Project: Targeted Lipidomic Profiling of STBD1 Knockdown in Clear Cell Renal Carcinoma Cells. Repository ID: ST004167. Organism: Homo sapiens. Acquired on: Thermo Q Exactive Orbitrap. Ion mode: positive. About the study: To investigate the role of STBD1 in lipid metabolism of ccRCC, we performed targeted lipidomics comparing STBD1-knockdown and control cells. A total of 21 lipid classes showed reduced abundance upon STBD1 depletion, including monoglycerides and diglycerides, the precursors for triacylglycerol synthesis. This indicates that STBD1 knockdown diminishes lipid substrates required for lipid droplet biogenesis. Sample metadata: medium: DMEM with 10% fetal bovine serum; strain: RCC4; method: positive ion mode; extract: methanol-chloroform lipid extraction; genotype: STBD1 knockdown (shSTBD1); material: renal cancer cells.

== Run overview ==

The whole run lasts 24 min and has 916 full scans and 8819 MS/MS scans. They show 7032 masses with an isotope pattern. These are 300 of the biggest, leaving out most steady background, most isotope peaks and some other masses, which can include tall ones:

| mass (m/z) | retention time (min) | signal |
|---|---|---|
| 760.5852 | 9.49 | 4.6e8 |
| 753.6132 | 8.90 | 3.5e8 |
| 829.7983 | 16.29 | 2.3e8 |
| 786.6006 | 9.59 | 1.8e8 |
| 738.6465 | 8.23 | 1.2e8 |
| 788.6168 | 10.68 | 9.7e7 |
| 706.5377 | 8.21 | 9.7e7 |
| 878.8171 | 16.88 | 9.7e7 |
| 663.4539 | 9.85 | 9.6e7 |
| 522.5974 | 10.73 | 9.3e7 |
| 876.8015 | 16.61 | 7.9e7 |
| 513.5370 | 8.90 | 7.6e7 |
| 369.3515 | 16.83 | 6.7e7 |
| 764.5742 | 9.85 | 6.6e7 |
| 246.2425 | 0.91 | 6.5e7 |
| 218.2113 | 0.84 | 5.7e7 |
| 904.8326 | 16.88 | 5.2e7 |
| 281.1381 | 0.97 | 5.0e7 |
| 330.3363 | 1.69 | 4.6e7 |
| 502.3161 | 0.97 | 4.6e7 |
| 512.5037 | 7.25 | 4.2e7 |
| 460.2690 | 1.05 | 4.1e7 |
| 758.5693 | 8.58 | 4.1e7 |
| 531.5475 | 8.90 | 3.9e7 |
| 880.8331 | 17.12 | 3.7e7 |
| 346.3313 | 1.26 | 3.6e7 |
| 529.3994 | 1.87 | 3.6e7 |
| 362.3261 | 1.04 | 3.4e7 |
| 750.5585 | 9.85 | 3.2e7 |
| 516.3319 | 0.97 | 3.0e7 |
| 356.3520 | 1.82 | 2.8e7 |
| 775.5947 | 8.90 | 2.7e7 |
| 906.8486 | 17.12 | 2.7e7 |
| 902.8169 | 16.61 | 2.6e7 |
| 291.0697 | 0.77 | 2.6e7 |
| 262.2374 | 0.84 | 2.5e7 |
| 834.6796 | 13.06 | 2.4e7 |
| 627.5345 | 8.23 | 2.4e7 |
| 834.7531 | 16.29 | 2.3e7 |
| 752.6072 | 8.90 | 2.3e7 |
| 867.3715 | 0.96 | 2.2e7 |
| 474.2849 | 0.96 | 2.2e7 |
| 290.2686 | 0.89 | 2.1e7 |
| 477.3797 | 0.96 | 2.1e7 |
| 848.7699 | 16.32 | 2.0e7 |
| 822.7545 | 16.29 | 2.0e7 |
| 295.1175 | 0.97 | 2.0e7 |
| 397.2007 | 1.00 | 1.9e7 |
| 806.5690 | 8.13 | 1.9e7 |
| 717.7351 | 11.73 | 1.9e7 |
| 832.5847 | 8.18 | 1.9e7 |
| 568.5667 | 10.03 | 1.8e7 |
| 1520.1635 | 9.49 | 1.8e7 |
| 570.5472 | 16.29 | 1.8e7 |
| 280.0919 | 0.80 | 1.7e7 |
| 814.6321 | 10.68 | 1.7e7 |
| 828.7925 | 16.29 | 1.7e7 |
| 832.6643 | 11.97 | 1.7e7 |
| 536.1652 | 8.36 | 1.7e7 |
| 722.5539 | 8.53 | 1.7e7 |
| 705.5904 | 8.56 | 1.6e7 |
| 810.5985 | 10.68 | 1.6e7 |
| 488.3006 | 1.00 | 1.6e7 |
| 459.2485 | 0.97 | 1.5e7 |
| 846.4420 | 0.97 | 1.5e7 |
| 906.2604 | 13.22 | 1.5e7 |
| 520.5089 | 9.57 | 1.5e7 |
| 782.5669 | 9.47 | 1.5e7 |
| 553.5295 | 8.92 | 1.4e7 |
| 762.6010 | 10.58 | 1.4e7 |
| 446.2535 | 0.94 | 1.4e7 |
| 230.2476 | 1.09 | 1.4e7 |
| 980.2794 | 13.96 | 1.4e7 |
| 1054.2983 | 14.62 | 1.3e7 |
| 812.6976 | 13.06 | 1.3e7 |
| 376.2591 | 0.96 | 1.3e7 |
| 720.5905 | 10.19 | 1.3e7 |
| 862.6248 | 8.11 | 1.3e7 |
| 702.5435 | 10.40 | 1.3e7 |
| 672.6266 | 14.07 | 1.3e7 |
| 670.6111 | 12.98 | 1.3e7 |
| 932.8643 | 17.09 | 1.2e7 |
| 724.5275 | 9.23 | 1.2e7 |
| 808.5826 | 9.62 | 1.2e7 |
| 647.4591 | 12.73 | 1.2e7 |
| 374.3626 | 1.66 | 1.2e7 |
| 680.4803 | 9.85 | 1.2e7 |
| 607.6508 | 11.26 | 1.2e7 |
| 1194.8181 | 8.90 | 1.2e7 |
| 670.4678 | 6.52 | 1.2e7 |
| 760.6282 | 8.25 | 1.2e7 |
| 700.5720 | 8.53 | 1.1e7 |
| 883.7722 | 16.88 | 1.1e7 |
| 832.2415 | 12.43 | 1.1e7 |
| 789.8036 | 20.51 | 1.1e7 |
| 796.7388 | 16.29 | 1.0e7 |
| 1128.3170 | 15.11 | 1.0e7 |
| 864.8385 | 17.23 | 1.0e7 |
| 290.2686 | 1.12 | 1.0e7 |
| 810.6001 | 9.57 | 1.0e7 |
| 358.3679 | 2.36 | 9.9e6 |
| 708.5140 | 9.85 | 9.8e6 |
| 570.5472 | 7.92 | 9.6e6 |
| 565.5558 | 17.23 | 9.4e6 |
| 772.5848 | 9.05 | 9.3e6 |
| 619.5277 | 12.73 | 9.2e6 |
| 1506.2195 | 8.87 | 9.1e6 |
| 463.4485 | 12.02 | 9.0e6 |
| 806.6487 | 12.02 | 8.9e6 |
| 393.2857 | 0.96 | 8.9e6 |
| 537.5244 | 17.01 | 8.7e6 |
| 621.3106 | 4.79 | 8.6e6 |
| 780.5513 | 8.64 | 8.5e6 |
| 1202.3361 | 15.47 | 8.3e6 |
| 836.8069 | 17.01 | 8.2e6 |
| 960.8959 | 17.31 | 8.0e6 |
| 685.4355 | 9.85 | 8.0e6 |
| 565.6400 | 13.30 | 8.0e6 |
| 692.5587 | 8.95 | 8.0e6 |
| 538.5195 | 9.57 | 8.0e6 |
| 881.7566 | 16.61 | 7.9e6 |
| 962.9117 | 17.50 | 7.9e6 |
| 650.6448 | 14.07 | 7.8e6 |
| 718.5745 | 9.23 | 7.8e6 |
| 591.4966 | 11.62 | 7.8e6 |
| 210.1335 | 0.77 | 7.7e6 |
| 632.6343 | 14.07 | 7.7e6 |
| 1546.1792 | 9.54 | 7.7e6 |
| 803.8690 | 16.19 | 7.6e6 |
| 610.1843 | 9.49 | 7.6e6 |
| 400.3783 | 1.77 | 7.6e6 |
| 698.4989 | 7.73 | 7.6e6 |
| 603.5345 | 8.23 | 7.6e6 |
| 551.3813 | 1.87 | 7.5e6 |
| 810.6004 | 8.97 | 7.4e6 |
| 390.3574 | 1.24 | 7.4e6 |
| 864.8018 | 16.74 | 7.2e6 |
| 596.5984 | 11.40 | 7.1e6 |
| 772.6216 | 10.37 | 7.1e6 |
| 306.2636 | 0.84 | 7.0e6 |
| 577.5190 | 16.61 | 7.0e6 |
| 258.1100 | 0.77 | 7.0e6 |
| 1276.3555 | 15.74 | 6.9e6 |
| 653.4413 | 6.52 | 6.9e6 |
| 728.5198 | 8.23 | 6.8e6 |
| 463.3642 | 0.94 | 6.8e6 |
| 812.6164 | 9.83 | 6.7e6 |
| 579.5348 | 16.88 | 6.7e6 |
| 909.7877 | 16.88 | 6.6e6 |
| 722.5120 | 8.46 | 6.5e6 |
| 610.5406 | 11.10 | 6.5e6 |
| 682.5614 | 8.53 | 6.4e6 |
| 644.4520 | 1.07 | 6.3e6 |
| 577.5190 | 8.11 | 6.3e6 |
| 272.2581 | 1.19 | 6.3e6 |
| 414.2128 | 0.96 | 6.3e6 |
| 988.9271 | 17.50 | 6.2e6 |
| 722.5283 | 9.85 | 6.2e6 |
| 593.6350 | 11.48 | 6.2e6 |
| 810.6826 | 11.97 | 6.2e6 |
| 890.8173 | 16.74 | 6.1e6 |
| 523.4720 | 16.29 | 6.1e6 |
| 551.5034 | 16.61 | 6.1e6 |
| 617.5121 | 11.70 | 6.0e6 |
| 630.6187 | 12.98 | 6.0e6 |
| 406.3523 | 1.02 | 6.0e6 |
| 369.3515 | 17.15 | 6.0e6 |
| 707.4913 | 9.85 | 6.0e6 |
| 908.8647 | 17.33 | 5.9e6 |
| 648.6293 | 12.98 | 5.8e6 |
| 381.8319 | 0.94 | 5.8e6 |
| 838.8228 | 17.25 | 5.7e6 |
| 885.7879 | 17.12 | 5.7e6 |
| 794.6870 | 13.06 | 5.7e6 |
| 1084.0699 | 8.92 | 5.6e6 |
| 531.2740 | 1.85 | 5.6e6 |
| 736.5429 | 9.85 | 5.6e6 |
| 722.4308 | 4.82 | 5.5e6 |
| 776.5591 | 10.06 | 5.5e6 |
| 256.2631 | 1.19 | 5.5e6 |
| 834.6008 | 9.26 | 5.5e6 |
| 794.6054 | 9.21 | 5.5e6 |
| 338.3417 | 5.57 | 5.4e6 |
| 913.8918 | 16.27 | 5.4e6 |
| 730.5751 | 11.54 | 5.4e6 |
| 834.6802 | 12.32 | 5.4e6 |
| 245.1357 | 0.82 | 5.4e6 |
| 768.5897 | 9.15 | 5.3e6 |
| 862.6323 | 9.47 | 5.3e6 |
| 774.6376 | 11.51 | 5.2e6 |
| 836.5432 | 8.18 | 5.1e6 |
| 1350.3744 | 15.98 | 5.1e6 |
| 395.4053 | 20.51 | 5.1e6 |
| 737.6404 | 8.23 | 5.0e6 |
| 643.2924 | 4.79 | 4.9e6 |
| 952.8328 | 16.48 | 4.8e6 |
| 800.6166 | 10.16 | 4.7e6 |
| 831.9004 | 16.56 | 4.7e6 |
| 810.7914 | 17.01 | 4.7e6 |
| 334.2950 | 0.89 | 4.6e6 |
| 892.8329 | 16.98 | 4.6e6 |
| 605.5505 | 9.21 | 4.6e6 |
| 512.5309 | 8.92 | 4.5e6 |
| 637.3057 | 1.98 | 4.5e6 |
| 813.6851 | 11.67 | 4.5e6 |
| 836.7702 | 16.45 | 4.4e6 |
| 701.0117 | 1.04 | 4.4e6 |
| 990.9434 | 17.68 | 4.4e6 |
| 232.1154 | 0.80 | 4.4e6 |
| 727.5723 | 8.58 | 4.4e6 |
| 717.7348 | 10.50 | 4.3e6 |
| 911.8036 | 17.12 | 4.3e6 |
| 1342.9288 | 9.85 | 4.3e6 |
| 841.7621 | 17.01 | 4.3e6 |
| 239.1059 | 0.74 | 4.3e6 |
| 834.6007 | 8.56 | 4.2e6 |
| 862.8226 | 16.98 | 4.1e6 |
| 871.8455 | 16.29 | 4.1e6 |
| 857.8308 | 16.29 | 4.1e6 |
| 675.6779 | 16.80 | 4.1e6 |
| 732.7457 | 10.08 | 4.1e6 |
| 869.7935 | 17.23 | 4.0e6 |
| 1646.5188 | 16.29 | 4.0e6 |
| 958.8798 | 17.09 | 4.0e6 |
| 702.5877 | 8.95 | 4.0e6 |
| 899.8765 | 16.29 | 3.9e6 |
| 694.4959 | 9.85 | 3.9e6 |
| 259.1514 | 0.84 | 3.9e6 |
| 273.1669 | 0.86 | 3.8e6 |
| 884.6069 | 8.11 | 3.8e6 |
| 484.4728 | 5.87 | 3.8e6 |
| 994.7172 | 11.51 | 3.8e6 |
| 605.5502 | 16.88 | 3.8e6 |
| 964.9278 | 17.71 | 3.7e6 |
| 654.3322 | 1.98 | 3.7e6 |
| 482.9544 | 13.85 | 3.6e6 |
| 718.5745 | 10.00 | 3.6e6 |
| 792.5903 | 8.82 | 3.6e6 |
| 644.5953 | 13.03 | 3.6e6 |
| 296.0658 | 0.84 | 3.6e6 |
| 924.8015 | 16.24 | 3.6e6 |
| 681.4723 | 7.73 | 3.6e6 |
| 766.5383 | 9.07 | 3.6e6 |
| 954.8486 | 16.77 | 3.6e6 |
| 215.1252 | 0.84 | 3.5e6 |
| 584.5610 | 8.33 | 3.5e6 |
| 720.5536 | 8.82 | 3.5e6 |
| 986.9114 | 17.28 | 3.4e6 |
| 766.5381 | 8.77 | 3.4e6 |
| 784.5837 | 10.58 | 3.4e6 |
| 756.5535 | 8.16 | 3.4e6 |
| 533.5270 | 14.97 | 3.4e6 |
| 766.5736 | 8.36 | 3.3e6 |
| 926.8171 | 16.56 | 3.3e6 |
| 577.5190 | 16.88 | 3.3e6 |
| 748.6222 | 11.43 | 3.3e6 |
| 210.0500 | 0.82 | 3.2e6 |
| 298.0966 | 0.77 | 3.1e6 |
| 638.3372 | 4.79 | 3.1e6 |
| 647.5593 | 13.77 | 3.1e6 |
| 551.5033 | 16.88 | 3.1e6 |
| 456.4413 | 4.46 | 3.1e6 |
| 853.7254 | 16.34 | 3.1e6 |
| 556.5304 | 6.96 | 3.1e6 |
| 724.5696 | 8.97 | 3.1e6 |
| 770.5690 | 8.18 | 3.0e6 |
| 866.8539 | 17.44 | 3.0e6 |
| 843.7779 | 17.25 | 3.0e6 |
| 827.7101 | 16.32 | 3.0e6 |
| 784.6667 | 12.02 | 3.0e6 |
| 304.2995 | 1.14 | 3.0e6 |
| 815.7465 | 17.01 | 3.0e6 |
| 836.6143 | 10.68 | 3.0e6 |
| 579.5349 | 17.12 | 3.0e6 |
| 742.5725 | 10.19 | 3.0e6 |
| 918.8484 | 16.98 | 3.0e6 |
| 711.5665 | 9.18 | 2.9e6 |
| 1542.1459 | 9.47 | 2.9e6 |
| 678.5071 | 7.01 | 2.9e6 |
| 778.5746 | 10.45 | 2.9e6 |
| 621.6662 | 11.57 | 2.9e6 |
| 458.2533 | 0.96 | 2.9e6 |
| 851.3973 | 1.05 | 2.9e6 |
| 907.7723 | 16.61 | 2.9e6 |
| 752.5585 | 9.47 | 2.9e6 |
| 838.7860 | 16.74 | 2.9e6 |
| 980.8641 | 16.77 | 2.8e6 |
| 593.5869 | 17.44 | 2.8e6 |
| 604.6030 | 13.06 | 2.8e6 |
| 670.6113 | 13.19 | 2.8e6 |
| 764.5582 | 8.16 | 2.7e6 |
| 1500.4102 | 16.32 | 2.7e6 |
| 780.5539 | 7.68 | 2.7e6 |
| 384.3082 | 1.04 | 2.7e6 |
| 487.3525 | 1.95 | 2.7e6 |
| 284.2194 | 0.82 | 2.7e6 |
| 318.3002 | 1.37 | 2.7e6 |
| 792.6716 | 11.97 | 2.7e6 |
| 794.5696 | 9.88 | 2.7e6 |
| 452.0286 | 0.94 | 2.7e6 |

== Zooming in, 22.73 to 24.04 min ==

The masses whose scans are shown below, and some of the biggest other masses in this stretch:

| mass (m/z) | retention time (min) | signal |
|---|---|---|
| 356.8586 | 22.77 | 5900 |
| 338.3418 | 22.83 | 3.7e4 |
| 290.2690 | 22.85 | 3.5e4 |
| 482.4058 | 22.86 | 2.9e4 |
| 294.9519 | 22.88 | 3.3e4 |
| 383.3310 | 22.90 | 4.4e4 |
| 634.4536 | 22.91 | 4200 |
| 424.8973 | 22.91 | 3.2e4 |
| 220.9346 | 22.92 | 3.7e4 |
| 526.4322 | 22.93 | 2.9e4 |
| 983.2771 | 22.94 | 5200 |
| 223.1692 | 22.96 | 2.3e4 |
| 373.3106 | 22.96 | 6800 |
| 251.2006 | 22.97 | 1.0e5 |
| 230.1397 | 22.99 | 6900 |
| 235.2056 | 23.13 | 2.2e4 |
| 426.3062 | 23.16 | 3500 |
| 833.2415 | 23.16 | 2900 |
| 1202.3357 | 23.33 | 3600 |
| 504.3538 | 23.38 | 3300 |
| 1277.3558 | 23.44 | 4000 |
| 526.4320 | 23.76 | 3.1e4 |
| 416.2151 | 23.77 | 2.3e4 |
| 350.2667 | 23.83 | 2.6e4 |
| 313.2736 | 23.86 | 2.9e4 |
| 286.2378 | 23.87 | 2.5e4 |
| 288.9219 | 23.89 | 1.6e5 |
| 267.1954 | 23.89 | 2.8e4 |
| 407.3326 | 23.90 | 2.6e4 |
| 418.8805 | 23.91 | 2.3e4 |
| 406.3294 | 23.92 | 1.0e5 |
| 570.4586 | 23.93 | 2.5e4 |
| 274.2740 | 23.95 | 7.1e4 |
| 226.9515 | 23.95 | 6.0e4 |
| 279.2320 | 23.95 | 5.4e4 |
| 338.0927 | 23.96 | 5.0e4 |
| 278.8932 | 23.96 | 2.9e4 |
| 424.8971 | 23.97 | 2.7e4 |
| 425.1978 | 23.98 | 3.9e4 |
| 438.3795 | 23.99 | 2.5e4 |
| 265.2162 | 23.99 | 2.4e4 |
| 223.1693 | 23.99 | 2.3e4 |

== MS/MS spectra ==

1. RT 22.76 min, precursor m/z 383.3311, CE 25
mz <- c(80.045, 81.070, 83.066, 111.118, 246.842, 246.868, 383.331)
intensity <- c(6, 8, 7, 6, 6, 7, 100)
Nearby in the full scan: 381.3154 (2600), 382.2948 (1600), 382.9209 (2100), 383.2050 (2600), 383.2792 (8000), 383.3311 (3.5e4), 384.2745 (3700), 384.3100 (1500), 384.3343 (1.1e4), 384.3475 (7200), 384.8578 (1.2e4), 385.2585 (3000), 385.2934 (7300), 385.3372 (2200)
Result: Best ion formula, uncertain: C27H43O+. A better scan would help confirm this.

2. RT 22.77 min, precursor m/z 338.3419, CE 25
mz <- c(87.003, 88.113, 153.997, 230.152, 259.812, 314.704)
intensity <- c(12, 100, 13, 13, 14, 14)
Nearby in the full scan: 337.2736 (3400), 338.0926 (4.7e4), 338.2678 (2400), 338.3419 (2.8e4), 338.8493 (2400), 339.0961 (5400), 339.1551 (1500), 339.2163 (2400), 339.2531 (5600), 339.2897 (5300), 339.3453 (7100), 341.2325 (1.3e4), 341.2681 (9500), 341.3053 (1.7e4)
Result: Best ion formula, uncertain: C22H44NO+. The spectrum may be mixed.
Annotated peaks:
- 88.113 C5H14N+
Candidates for C22H43NO [M+H]+, with the chance of each:
- N-pentylheptadec-9-enamide, CCCCCCCC=CCCCCCCCC(=O)NCCCCC (0.23)
- none of these (0.77)

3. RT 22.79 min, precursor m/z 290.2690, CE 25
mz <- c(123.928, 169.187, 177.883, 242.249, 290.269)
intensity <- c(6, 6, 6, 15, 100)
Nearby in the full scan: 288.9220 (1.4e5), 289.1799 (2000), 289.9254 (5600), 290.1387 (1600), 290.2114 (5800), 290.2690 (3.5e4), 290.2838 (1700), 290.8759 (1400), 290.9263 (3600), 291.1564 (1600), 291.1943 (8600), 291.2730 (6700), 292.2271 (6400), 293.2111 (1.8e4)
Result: Ion formula C16H36NO3+; adduct and structure open.

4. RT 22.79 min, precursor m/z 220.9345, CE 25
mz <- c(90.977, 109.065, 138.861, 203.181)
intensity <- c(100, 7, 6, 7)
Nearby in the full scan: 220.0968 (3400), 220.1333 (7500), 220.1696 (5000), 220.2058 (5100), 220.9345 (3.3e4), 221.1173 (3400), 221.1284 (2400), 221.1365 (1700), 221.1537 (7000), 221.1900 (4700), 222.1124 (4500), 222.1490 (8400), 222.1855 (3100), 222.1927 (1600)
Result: Likely inorganic or metal-containing ion.

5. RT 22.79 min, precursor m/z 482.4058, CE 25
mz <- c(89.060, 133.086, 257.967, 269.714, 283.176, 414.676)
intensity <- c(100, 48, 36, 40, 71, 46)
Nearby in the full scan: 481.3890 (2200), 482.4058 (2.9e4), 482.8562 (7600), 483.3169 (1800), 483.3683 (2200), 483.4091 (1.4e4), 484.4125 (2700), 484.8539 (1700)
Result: C25H56NO7+; most likely C25H52O7 as [M+NH4]+. No structure assigned. A better scan would help confirm this.
Annotated peaks:
- 283.176 C12H27O7+ (C13H29N lost)
Candidates for C25H52O7 [M+NH4]+, with the chance of each:
- CCCCCCCCCCCCCOCCOCCOCCOCCOCCOCCO (0.45)
- none of these (0.55)

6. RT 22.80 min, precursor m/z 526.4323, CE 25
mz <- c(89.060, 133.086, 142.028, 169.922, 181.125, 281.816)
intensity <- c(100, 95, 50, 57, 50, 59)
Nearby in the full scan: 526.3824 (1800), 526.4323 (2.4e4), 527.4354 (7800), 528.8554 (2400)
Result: Ion formula C27H60NO8+; adduct and structure open. A better scan would help confirm this.

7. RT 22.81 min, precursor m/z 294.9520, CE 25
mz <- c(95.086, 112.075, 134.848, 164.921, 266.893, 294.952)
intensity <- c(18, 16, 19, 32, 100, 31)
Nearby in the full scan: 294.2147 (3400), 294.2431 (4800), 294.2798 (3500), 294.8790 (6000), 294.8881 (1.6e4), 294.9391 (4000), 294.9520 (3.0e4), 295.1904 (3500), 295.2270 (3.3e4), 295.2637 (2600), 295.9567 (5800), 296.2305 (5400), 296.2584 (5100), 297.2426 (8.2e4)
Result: Likely inorganic or metal-containing ion. The spectrum may be mixed.

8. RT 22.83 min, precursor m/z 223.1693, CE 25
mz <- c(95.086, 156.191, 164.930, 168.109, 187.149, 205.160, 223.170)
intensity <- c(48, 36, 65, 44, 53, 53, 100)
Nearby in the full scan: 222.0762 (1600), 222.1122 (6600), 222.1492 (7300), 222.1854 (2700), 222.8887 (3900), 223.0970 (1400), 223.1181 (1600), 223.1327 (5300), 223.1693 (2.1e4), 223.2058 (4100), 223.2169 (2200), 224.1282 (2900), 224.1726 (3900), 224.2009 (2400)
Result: Ion formula C14H23O2+; adduct and structure open. The spectrum may be mixed.
Annotated peaks:
- 95.086 C7H11+ (C7H12O2 lost)
- 187.149 C14H19+ (2 H2O lost)
- 205.160 C14H21O+ (H2O lost)
- 223.170 precursor
Candidates for C14H22O2 [M+H]+, with the chance of each:
- Rishitin, C=C(C)C1CCC2=C(C1)C(C)C(O)C(O)C2 (0.08)
- Kobusone, CC1(C)CC2C(=O)CCC3OC3(C)CCC21 (0.08)
- 15-oxatricyclo[6.6.1.02,7]pentadec-12-en-9-ol, OC1CCC=CCC2OC1C1CCCCC21 (0.07)
- CC1CC2OC2CC1C1(C)CCC2OC2C1 (0.04)
- CC1(C)CC23C(=O)CCC(O)C2(C)CCC13 (0.04)
- none of these (0.69)

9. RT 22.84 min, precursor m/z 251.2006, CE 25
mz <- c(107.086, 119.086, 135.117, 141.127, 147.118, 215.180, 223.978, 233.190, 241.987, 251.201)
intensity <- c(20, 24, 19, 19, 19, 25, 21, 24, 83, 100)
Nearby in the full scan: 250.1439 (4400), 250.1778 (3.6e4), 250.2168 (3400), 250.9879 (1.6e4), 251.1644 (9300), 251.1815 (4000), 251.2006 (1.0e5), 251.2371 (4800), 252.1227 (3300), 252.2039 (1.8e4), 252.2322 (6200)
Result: Ion formula C16H27O2+; adduct and structure open.
Annotated peaks:
- 107.086 C8H11+ (C8H16O2 lost)
- 119.086 C9H11+ (C7H16O2 lost)
- 135.117 C10H15+ (C6H12O2 lost)
- 141.127 C9H17O+ (C7H10O lost)
- 147.118 C11H15+ (C5H12O2 lost)
- 215.180 C16H23+ (2 H2O lost)
- 233.190 C16H25O+ (H2O lost)
- 251.201 precursor

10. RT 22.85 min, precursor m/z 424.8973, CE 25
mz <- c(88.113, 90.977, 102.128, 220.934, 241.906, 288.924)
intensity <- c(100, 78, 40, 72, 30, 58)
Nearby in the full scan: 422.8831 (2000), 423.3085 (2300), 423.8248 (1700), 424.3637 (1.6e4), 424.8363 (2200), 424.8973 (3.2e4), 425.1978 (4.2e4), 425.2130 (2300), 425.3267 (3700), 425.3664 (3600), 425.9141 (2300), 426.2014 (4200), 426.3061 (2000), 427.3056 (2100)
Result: Likely inorganic or metal-containing ion. The spectrum may be mixed.

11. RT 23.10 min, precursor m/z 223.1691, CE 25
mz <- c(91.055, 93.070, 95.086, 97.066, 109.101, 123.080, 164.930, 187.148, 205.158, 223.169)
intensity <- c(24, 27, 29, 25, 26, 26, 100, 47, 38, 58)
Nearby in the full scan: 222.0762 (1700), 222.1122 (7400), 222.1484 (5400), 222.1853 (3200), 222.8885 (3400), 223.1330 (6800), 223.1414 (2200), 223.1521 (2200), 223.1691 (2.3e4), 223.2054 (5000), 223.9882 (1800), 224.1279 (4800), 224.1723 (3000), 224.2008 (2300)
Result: Ion formula C14H23O2+; adduct and structure open.

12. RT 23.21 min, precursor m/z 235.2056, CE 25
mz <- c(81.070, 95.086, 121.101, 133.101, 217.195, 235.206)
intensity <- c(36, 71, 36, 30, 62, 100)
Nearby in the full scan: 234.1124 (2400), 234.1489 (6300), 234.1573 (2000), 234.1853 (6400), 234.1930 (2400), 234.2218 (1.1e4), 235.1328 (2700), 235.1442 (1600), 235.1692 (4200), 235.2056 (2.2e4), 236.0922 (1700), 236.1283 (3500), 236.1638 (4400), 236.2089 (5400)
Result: Ion formula C16H27O+; adduct and structure open.
Annotated peaks:
- 81.070 C6H9+ (C10H18O lost)
- 95.086 C7H11+ (C9H16O lost)
- 121.101 C9H13+ (C7H14O lost)
- 133.101 C10H13+ (C6H14O lost)
- 235.206 precursor

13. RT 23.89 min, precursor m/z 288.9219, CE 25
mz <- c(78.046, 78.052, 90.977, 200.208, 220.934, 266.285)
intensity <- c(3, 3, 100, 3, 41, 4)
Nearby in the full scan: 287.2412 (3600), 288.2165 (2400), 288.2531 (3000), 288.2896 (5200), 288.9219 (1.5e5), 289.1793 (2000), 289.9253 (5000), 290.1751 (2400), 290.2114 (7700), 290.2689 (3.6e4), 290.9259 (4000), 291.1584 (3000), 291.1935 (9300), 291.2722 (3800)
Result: Likely inorganic or metal-containing ion. A better scan would help confirm this.

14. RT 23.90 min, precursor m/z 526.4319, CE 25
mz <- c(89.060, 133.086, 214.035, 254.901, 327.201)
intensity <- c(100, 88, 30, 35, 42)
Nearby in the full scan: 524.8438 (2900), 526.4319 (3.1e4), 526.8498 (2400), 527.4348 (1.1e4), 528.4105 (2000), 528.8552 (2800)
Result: Best ion formula, uncertain: C27H60NO8+.
Candidates for C27H56O8 [M+NH4]+, with the chance of each:
- CCCCCCCCCCCCCOCCOCCOCCOCCOCCOCCOCCO (0.12)
- none of these (0.88)

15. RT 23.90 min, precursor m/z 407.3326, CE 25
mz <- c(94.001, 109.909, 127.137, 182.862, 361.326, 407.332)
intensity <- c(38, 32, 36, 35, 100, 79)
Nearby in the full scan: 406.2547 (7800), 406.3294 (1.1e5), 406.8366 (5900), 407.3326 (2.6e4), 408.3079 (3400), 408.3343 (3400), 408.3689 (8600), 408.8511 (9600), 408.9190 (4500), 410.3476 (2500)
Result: Best ion formula, uncertain: C23H45NNaO3+. What was isolated is the M+1 isotope of that ion.

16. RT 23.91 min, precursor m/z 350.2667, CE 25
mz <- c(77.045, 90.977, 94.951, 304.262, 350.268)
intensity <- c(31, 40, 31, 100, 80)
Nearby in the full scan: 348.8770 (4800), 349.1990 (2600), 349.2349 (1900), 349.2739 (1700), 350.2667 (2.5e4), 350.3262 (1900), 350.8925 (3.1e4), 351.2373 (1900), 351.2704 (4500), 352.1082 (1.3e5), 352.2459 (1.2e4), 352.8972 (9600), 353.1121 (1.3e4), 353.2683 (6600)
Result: Best ion formula, uncertain: C19H37NNaO3+.

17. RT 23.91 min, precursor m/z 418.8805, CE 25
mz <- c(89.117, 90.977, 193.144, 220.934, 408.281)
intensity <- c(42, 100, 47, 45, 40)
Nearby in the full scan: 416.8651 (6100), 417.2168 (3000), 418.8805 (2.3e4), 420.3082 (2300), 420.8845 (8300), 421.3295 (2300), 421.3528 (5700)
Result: Likely inorganic or metal-containing ion. A better scan would help confirm this.

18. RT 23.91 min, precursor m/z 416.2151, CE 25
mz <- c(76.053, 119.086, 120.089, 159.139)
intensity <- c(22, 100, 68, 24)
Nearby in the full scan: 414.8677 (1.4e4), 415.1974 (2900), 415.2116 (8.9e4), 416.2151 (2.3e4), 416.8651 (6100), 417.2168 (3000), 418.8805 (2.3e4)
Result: Best ion formula, uncertain: C24H31O6+. What was isolated is the M+1 isotope of that ion.

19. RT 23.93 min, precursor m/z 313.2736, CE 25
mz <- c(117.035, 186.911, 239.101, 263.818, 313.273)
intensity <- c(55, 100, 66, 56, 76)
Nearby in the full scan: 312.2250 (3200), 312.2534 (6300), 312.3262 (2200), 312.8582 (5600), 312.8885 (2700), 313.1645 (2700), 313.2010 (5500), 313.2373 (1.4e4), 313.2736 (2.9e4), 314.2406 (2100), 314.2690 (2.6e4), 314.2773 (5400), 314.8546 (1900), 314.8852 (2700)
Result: Best ion formula, uncertain: C19H37O3+. A better scan would help confirm this. Some main peaks are unassigned, so the spectrum may be mixed. The spectrum may be mixed.

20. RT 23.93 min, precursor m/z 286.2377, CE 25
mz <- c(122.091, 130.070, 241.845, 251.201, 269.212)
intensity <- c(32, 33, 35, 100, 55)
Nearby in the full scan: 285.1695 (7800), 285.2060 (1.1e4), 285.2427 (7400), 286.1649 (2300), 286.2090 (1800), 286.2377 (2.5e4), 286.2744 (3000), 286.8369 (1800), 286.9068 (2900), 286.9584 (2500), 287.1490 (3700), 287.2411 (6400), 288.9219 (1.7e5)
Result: Ion formula C16H32NO3+; adduct and structure open.
Annotated peaks:
- 251.201 C16H27O2+ (H2O + NH3 lost)
- 269.212 C16H29O3+ (NH3 lost)

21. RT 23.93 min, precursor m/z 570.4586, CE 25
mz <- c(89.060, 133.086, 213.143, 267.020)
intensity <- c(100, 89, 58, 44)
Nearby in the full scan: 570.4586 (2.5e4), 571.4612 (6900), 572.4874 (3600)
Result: C29H64NO9+; most likely C29H60O9 as [M+NH4]+. No structure assigned. A better scan would help confirm this.
Annotated peaks:
- 89.060 C4H9O2+
- 133.086 C6H13O3+
Candidates for C29H60O9 [M+NH4]+, with the chance of each:
- CCCCCCCCCCCCCOCCOCCOCCOCCOCCOCCOCCOCCO (0.29)
- CC(C)CCCCCCCCCCOCCOCCOCCOCCOCCOCCOCCOCCO (0.04)
- CCCCCCCCCCCCOCC(C)OCCOCCOCCOCCOCCOCCOCCO (0.03)
- none of these (0.64)

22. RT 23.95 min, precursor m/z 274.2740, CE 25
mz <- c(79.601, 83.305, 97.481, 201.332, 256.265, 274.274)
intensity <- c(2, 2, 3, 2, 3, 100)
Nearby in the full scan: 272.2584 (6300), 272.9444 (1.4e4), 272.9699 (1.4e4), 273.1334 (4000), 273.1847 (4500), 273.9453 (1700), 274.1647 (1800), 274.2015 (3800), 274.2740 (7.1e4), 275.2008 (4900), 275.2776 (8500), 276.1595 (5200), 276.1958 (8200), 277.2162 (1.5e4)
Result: Best ion formula, uncertain: C16H36NO2+. A better scan would help confirm this.

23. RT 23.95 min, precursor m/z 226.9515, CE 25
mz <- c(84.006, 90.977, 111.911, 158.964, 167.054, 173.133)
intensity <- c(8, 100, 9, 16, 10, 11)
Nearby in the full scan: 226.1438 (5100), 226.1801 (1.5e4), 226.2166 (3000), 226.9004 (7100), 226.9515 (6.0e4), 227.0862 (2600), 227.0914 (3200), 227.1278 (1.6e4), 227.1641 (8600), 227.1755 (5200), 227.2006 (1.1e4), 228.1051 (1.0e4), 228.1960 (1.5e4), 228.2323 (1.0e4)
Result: Likely salt cluster ion.

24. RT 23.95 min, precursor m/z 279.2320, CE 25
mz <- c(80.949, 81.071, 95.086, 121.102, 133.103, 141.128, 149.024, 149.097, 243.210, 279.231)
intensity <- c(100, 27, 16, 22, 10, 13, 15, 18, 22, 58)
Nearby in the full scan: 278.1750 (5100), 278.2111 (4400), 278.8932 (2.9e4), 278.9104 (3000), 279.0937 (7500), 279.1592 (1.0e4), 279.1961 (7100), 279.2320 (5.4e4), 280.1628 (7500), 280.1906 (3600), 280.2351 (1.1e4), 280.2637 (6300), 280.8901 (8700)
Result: Low-mass fragments fit 149.097 C10H13O+, 121.102 C9H13+, 95.086 C7H11+, 81.071 C6H9+. Formula: undetermined. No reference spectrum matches. The spectrum may be mixed.

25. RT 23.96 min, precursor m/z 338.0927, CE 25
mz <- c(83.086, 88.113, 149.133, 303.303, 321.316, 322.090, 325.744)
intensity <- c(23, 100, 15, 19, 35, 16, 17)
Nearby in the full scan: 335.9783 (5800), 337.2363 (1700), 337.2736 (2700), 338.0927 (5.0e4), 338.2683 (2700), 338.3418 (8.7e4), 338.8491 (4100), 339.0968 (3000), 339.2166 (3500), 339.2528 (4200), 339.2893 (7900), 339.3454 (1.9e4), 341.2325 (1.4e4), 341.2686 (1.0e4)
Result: Low-mass fragments fit 88.113 C5H14N+, 83.086 C6H11+. Formula: undetermined. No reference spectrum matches. The spectrum may be mixed.

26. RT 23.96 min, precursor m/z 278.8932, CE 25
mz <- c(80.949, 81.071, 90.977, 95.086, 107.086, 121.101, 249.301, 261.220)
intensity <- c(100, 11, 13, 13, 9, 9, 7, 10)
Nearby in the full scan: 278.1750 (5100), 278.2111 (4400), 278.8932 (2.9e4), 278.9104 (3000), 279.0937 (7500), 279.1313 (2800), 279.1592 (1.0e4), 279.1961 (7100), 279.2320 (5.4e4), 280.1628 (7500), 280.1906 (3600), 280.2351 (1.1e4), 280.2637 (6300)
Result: Likely inorganic or metal-containing ion. A better scan would help confirm this. The spectrum may be mixed.

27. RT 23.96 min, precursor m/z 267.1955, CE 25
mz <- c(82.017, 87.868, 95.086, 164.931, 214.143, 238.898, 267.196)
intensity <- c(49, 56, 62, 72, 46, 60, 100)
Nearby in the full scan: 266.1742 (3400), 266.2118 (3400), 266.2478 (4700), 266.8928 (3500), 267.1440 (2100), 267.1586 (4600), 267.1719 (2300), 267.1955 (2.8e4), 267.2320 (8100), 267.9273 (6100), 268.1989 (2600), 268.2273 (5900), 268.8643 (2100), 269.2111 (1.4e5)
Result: Ion formula C16H27O3+; adduct and structure open. A better scan would help confirm this.

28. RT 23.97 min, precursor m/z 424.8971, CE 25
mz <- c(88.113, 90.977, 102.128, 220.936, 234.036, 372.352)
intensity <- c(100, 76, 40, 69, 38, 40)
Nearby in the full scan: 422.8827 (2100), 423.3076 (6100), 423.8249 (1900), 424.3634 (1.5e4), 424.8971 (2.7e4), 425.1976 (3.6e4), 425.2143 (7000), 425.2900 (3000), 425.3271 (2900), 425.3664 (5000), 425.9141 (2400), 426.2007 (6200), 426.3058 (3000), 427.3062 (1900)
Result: Likely inorganic or metal-containing ion. The spectrum may be mixed.

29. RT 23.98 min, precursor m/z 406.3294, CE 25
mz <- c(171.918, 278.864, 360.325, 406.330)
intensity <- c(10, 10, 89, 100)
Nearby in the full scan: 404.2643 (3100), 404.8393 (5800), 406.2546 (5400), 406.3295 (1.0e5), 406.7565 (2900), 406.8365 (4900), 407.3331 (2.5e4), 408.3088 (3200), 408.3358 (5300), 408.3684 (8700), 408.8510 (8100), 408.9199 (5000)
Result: Best ion formula, uncertain: C23H45NNaO3+.
Annotated peaks:
- 360.325 C22H43NNaO+ (CH2O2 lost)
- 406.330 precursor
Candidates for C23H45NO3 [M+Na]+, with the chance of each:
- 11-(dodecanoylamino)undecanoic acid, CCCCCCCCCCCC(=O)NCCCCCCCCCCC(=O)O (0.06)
- Serinolamide A, CCCCCCCCCCCCCC=CCCC(=O)N(C)C(CO)COC (0.04)
- none of these (0.90)

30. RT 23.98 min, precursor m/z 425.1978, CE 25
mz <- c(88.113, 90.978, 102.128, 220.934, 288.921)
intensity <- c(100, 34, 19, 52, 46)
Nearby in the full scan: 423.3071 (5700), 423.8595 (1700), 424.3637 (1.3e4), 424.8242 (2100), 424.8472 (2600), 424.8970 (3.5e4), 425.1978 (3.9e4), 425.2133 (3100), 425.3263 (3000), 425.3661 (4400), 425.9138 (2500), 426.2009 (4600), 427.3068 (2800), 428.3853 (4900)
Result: Low-mass fragments fit 102.128 C6H16N+, 88.113 C5H14N+. Formula: undetermined. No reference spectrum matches. The spectrum may be mixed.

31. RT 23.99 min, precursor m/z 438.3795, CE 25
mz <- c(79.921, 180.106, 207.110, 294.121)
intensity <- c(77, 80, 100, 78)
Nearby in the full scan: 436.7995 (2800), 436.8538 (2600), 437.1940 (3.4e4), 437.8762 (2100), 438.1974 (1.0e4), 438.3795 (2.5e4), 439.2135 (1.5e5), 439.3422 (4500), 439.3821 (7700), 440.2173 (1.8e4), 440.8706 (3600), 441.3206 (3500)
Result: Ion formula C23H52NO6+; adduct and structure open. A better scan would help confirm this.

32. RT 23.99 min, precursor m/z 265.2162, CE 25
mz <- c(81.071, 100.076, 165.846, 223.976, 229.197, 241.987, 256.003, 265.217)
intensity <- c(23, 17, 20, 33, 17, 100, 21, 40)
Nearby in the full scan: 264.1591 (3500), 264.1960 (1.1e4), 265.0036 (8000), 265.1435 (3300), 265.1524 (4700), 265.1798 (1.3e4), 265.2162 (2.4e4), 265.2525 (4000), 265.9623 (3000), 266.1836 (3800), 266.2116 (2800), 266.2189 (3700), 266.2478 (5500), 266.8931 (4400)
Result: Best ion formula, uncertain: C17H29O2+. Another ion of the same compound would help confirm this. The spectrum may be mixed.

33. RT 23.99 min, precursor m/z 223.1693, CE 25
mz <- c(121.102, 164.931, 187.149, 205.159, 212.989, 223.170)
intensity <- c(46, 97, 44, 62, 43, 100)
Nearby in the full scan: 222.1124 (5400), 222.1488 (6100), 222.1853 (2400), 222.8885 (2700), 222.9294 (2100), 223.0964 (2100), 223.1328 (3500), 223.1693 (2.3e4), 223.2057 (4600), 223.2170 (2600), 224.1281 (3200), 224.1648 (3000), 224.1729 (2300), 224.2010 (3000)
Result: Best ion formula, uncertain: C14H23O2+.
Annotated peaks:
- 121.102 C9H13+ (C5H10O2 lost)
- 187.149 C14H19+ (2 H2O lost)
- 205.159 C14H21O+ (H2O lost)
- 223.170 precursor
Candidates for C14H22O2 [M+H]+, with the chance of each:
- 2-ethenyl-2,6,6-trimethyl-1-oxaspiro[4.5]decan-10-one, C=CC1(C)CCC2(O1)C(=O)CCCC2(C)C (0.12)
- 5-[(4-propan-2-ylcyclohexen-1-yl)methyl]oxolan-2-one, CC(C)C1CC=C(CC2CCC(=O)O2)CC1 (0.07)
- 15-oxabicyclo[10.2.1]pentadec-12-en-6-one, O=C1CCCCCC2=CCC(CCCC1)O2 (0.06)
- R-cucujolide V, CC1CCCC=CCC=CCCCC(=O)O1 (0.05)
- none of these (0.70)

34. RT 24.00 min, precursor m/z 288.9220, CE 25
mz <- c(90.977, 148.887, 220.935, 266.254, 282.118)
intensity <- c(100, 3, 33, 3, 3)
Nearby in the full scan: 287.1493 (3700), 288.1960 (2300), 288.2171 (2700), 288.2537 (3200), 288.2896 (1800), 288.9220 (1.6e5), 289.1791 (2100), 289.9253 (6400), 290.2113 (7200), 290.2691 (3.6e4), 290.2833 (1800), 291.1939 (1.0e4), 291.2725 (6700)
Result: Likely inorganic or metal-containing ion.

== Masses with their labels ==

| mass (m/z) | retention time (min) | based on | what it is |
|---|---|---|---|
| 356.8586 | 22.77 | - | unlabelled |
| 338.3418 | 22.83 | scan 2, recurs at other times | tentatively C22H44NO+ (the spectrum may be mixed) (perhaps background, or a peak's tail) |
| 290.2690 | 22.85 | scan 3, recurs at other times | probably C16H36NO3+ (perhaps background, or a peak's tail) |
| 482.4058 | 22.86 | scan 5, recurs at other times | probably C25H52O7 [M+NH4]+ (perhaps background, or a peak's tail) |
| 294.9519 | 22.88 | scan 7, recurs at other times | probably an inorganic or metal-containing ion (perhaps background, or a peak's tail) |
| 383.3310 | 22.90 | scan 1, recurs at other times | tentatively C27H43O+ (perhaps background, or a peak's tail) |
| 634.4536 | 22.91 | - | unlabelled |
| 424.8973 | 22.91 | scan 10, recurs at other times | probably an inorganic or metal-containing ion (perhaps background, or a peak's tail) |
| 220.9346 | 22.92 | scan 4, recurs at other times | probably an inorganic or metal-containing ion (perhaps background, or a peak's tail) |
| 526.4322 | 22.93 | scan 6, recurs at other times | probably C27H60NO8+ (perhaps background, or a peak's tail) |
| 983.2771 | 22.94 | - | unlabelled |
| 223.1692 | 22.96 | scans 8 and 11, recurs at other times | C14H23O2+ (the spectrum may be mixed) (perhaps background, or a peak's tail) |
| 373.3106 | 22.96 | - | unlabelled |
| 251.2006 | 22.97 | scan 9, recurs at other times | C16H27O2+ (perhaps background, or a peak's tail) |
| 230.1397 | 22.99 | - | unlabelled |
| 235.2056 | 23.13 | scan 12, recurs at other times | C16H27O+ (perhaps background, or a peak's tail) |
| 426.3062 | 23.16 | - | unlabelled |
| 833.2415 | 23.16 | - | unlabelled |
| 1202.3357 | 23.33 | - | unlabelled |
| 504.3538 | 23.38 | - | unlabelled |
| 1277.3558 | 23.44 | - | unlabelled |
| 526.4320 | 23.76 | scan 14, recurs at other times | tentatively C27H60NO8+ (perhaps background, or a peak's tail) |
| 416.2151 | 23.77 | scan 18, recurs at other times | perhaps an isotope peak of C24H31O6+ (perhaps background, or a peak's tail) |
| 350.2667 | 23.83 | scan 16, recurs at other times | tentatively C19H37NNaO3+ (perhaps background, or a peak's tail) |
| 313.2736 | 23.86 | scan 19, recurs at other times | tentatively C19H37O3+ (the spectrum may be mixed) (perhaps background, or a peak's tail) |
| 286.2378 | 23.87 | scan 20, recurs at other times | C16H32NO3+ (perhaps background, or a peak's tail) |
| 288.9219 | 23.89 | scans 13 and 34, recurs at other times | probably an inorganic or metal-containing ion (perhaps background, or a peak's tail) |
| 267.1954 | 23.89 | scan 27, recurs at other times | probably C16H27O3+ (perhaps background, or a peak's tail) |
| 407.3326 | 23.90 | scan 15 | perhaps an isotope peak of C23H45NNaO3+ |
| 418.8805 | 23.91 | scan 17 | probably an inorganic or metal-containing ion |
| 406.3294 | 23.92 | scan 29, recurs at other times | tentatively C23H45NNaO3+ (perhaps background, or a peak's tail) |
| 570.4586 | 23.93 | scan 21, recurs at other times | probably C29H60O9 [M+NH4]+ (perhaps background, or a peak's tail) |
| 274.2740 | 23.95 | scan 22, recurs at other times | tentatively C16H36NO2+ (perhaps background, or a peak's tail) |
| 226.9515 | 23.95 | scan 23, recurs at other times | probably a salt cluster ion (perhaps background, or a peak's tail) |
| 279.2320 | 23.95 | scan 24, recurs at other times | unlabelled (perhaps background, or a peak's tail) |
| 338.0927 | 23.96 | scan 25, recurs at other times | unlabelled (perhaps background, or a peak's tail) |
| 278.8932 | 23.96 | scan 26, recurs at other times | probably an inorganic or metal-containing ion (perhaps background, or a peak's tail) |
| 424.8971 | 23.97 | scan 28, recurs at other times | probably an inorganic or metal-containing ion (perhaps background, or a peak's tail) |
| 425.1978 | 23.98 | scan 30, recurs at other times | unlabelled (perhaps background, or a peak's tail) |
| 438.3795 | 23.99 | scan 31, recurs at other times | probably C23H52NO6+ (perhaps background, or a peak's tail) |
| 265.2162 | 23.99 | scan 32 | tentatively C17H29O2+ (the spectrum may be mixed) |
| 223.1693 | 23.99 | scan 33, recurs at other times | tentatively C14H23O2+ (perhaps background, or a peak's tail) |